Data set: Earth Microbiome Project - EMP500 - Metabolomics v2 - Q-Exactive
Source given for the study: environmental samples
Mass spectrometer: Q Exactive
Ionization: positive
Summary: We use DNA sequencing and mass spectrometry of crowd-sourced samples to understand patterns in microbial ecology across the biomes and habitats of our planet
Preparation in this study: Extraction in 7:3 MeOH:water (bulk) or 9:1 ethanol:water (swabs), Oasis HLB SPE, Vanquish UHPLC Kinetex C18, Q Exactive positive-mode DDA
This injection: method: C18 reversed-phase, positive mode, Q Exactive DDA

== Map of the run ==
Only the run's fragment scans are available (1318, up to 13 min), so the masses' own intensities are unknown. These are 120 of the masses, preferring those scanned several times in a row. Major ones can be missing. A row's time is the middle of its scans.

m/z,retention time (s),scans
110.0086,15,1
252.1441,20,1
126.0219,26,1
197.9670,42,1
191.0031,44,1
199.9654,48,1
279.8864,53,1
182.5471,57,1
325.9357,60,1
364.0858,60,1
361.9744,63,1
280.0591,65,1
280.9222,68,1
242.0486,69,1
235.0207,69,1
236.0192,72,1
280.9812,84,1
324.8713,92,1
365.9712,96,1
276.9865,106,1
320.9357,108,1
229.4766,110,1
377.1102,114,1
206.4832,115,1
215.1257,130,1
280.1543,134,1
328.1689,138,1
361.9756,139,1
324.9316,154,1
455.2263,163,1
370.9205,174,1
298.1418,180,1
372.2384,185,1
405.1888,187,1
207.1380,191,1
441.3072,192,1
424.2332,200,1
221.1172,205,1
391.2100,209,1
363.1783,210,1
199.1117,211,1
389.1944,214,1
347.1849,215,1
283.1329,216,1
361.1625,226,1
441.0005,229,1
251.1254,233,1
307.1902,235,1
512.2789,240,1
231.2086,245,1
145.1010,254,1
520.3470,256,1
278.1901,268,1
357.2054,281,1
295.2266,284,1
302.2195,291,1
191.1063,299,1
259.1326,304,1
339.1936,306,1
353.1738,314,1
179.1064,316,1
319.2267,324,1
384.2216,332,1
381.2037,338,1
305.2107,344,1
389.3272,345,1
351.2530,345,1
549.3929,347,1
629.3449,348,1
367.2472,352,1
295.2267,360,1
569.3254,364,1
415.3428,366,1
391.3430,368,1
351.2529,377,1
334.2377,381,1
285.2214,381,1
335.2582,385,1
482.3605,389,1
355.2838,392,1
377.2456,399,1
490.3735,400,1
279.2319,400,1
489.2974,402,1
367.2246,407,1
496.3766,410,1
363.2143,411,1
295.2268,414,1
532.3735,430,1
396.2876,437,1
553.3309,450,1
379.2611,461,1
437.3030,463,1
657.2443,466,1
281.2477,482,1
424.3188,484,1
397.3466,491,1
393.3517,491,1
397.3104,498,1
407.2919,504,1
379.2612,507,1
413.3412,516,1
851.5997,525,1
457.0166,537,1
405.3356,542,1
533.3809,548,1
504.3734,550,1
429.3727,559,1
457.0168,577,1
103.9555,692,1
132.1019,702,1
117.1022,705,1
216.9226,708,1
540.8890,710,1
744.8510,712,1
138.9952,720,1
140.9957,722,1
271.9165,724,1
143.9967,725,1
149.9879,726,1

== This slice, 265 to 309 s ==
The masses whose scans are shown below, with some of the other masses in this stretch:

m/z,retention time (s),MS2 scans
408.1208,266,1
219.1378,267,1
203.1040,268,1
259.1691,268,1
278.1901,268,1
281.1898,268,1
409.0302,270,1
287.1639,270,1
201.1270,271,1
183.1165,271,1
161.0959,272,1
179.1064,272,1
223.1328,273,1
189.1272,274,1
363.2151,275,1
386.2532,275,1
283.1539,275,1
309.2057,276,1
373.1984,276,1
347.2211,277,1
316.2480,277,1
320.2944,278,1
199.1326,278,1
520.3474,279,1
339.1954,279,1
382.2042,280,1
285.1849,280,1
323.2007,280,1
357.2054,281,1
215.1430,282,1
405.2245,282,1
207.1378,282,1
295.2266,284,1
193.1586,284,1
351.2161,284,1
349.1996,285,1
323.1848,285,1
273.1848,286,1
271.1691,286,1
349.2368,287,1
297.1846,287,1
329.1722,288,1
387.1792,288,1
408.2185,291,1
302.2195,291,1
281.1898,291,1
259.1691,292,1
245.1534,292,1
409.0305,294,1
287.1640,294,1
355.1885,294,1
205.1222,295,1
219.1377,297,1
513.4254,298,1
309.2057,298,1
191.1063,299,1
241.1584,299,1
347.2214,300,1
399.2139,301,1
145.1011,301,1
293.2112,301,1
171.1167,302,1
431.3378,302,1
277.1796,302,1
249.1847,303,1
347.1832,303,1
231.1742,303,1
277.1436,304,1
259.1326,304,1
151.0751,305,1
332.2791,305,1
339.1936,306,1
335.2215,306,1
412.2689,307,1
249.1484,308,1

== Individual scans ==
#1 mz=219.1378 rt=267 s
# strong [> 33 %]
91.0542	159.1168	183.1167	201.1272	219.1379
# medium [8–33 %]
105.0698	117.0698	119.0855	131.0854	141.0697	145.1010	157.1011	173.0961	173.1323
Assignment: Assigned product ions: 201.1272 C14H17O+, 183.1167 C14H15+, 159.1168 C12H15+, 131.0854 C10H11+, 117.0698 C9H9+, 91.0542 C7H7+. The ion is C14H19O2+.

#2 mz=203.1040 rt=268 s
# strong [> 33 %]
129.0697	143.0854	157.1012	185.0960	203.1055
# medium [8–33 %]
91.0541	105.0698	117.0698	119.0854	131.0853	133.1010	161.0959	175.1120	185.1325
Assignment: Best ion formula, uncertain: C11H16NaO2+. This scan alone may not settle the call.

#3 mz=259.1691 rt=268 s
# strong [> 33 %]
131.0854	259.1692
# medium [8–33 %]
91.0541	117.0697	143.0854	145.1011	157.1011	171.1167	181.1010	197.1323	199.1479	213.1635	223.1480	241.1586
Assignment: The ion is C17H23O2+.

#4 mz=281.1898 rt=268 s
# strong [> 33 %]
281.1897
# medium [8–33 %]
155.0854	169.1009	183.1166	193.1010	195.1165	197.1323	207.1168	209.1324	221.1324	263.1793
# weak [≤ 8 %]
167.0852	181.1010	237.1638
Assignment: The ion is C20H25O+.

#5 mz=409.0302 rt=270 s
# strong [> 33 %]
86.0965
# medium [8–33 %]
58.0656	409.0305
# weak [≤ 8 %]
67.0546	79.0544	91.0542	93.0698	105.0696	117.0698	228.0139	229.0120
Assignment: Candidate ion formulas, none certain: C11H13N4O11S+, score 0.24. Low-mass fragments fit 86.0965 C5H12N+, 58.0656 C3H8N+.

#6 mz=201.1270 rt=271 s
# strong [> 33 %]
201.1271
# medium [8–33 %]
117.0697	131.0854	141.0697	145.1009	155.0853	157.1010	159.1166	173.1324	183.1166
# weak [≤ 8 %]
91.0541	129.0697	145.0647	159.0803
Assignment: The ion is C14H17O+.

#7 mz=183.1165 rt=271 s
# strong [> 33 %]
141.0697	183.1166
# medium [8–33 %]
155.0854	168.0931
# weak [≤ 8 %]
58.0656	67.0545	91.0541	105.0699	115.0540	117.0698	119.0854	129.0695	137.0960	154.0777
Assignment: The ion is C14H15+.

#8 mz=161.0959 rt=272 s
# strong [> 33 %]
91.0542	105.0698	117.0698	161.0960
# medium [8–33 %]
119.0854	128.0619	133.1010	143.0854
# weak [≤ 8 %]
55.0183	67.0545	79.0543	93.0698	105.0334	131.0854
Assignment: The ion is C11H13O+.

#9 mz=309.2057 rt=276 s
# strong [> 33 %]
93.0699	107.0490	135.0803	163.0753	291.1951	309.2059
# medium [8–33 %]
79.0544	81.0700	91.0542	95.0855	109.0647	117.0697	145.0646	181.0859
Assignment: The ion is C18H29O4+.

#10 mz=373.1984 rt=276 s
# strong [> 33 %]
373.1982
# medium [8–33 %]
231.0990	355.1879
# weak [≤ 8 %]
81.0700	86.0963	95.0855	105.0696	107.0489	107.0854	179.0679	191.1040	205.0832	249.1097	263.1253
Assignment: Assigned ions: 355.1879 C20H28NaO4+, 231.0990 C12H16NaO3+. C20H30NaO5+; most likely C20H30O5 as [M+Na]+. No structure assigned.

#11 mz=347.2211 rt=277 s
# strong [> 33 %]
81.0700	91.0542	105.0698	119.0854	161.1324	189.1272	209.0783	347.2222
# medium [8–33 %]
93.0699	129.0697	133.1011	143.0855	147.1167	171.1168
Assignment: C21H31O4+; most likely C21H30O4 as [M+H]+. No structure assigned.

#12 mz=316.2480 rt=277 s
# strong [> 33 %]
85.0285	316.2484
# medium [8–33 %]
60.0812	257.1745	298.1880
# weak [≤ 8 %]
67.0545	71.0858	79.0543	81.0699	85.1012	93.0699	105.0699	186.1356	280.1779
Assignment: [M+H]+ of CAR 10:0, C17H33NO4 (rule-based lipid annotation).

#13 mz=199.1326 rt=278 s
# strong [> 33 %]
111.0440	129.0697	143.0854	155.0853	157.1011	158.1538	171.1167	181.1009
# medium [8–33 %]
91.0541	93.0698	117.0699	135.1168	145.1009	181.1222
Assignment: The ion is C11H19O3+. This scan alone may not settle the call.

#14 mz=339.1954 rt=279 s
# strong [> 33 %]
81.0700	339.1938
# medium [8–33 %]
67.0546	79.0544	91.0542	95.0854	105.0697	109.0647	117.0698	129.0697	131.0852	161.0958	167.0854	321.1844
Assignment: The ion is C22H27O3+.

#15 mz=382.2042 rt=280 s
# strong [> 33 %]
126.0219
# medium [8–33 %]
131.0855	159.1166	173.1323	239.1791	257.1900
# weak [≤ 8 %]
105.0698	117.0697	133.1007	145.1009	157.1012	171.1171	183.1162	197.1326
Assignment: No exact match. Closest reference: FA 20:4 amide of taurine ([M+H]+ 412.2516), shifted by -30.0470 (-C2H6). So [M+H]+ of C20H31NO4S. Treat the relationship as a lead only.

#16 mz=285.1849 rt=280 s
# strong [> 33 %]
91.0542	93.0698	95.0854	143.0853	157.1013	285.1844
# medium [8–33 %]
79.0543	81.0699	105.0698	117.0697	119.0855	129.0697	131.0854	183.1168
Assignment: The ion is C19H25O2+.

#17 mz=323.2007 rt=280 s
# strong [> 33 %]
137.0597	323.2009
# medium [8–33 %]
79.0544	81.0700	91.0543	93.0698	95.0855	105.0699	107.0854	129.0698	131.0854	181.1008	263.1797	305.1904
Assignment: The ion is C22H27O2+.

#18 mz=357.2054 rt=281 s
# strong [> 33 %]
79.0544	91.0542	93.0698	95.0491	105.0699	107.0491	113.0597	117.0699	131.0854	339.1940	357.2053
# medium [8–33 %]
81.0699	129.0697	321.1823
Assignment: Fragment formulas: 113.0597 C6H9O2+, 107.0491 C7H7O+. The ion is C22H29O4+.

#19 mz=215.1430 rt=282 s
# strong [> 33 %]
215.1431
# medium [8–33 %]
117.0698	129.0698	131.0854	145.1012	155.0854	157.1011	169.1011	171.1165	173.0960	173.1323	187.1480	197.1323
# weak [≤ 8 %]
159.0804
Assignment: Assigned product ions: 197.1323 C15H17+, 131.0854 C10H11+. The ion is C15H19O+.

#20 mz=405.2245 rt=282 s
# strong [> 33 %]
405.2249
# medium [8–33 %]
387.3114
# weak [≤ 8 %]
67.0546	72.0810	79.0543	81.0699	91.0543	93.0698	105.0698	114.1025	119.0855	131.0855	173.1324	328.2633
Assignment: Low-mass fragments fit 114.1025 C5H12N3+, 105.0698 C8H9+, 79.0543 C6H7+, 72.0810 C4H10N+, 67.0546 C5H7+.

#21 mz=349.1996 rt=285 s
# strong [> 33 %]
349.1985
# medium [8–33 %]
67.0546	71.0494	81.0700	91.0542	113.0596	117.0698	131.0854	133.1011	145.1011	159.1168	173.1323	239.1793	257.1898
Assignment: Low-mass fragments fit 173.1323 C13H17+, 131.0854 C10H11+, 113.0596 C6H9O2+, 71.0494 C4H7O+, 67.0546 C5H7+.

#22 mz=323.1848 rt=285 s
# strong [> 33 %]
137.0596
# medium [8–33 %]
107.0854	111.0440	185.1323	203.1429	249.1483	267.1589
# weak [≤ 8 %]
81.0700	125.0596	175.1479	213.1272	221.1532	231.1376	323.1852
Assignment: Assigned product ions: 267.1589 C15H23O4+, 249.1483 C15H21O3+, 137.0596 C8H9O2+, 111.0440 C6H7O2+. C18H27O5+; most likely C18H26O5 as [M+H]+. No structure assigned.

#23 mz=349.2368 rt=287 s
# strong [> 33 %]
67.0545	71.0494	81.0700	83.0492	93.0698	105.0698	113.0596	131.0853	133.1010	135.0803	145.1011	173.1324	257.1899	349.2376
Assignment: Best ion formula, uncertain: C21H33O4+.

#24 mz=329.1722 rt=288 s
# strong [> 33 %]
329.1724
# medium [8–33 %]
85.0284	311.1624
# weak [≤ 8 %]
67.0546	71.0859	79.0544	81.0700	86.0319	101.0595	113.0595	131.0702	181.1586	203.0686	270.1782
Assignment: Best ion formula, uncertain: C18H26NaO4+.

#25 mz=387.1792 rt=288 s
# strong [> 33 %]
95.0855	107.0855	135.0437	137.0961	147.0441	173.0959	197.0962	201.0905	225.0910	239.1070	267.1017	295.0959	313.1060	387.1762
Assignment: Candidate ion formulas, none certain: C22H27O6+, score 0.77. Low-mass fragments fit 137.0961 C9H13O+, 107.0855 C8H11+, 95.0855 C7H11+.

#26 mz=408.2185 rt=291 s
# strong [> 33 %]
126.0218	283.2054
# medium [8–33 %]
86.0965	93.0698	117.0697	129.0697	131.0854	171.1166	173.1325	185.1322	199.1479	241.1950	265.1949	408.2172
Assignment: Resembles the [M+H]+ spectrum of FA 20:5 amide of taurine (m/z 410.2360); the precursor differs by -H2. So [M+H]+ of C22H33NO4S. Suggests two fewer hydrogens (one more ring or double bond). The scaffold is a hypothesis.

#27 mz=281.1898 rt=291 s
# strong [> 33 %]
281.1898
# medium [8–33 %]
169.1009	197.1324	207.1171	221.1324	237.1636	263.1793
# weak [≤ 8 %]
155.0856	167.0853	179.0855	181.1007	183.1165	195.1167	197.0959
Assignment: The ion is C20H25O+.

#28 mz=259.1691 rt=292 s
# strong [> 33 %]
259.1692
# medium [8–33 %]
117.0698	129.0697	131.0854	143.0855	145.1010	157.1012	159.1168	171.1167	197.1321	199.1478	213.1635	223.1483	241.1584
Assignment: Fragment formulas: 241.1584 C17H21O+, 199.1478 C15H19+, 131.0854 C10H11+. The ion is C17H23O2+.

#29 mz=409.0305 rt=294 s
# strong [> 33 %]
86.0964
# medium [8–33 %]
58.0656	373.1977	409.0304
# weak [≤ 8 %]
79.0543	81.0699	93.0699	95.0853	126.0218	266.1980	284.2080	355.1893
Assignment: Candidate ion formulas, none certain: C11H13N4O11S+, score 0.12; C18H19BrClN2O2+, score 0.08. Low-mass fragments fit 86.0964 C5H12N+, 58.0656 C3H8N+.

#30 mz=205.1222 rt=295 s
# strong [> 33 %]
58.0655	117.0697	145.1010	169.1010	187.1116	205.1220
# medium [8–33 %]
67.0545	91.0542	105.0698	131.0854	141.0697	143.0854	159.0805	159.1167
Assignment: Assigned product ions: 187.1116 C13H15O+, 169.1010 C13H13+, 145.1010 C11H13+. The ion is C13H17O2+.

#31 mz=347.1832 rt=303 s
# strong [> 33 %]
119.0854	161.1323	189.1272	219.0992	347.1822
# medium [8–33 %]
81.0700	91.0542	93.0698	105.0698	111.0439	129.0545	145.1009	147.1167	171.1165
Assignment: Candidate ion formulas, none certain: C18H28NaO5+, score 0.16. Low-mass fragments fit 161.1323 C12H17+, 119.0854 C9H11+, 111.0439 C6H7O2+, 105.0698 C8H9+, 91.0542 C7H7+.

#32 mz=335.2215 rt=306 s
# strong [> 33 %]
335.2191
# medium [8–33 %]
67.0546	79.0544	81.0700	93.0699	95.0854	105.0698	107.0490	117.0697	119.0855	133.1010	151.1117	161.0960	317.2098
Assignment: Precursor loses H2O to 317.2098. Low-mass fragments fit 151.1117 C10H15O+, 119.0855 C9H11+, 95.0854 C7H11+, 93.0699 C7H9+, 81.0700 C6H9+.

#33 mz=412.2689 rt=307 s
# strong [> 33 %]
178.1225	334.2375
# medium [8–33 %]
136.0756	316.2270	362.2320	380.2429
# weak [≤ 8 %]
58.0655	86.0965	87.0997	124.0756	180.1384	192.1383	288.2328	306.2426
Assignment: Assigned ions: 380.2429 C21H34NO5+, 334.2375 C20H32NO3+, 178.1225 C11H16NO+. Best ion formula, uncertain: C22H38NO6+.

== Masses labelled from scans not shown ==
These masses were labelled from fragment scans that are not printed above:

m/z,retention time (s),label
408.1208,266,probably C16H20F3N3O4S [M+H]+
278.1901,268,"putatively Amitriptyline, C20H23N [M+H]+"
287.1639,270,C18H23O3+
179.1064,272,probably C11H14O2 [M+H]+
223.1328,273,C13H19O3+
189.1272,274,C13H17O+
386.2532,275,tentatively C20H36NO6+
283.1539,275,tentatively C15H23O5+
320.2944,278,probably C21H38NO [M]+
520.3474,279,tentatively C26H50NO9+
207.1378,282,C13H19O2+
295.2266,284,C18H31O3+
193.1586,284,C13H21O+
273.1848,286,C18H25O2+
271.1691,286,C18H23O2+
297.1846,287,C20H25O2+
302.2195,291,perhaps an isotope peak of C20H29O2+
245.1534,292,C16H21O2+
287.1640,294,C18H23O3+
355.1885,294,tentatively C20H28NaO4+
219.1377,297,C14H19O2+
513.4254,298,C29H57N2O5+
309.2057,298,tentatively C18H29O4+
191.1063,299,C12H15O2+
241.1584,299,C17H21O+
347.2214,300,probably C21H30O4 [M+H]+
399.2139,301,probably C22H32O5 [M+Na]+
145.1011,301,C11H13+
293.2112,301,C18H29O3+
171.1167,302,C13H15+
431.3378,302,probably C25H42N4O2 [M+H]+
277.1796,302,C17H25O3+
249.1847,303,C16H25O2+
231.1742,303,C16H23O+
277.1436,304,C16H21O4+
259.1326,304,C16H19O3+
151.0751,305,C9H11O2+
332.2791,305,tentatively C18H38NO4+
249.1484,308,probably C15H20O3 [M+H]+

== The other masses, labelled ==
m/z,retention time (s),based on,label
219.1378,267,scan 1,C14H19O2+
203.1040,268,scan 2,tentatively C11H16NaO2+
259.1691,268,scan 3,C17H23O2+
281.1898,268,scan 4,C20H25O+
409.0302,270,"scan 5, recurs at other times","unknown (perhaps background, or a peak's tail)"
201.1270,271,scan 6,C14H17O+
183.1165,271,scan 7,C14H15+
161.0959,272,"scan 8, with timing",probably [M+H-H2O]+ of the molecule that gives 179.1064 (C11H14O2)
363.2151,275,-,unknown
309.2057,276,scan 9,C18H29O4+
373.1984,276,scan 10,probably C20H30O5 [M+Na]+
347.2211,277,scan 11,probably C21H30O4 [M+H]+
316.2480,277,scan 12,"CAR 10:0, C17H33NO4 [M+H]+"
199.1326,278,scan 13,probably C11H19O3+
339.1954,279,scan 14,C22H27O3+
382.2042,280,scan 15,probably C20H31NO4S [M+H]+
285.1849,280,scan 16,C19H25O2+
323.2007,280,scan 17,C22H27O2+
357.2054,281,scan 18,C22H29O4+
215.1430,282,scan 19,C15H19O+
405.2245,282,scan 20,unknown
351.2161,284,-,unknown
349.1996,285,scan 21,unknown
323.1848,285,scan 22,probably C18H26O5 [M+H]+
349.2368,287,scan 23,tentatively C21H33O4+
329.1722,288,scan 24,tentatively C18H26NaO4+
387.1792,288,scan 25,unknown
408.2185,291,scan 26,probably C22H33NO4S [M+H]+
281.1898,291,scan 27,C20H25O+
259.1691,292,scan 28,C17H23O2+
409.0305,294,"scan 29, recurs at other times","unknown (perhaps background, or a peak's tail)"
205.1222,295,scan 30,C13H17O2+
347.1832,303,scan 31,unknown
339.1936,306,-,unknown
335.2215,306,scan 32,unknown
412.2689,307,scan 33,tentatively C22H38NO6+

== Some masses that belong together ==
- At 272 s, 2 masses probably come from one molecule, C11H14O2: 179.1064 [M+H]+ and 161.0959 [M+H-H2O]+.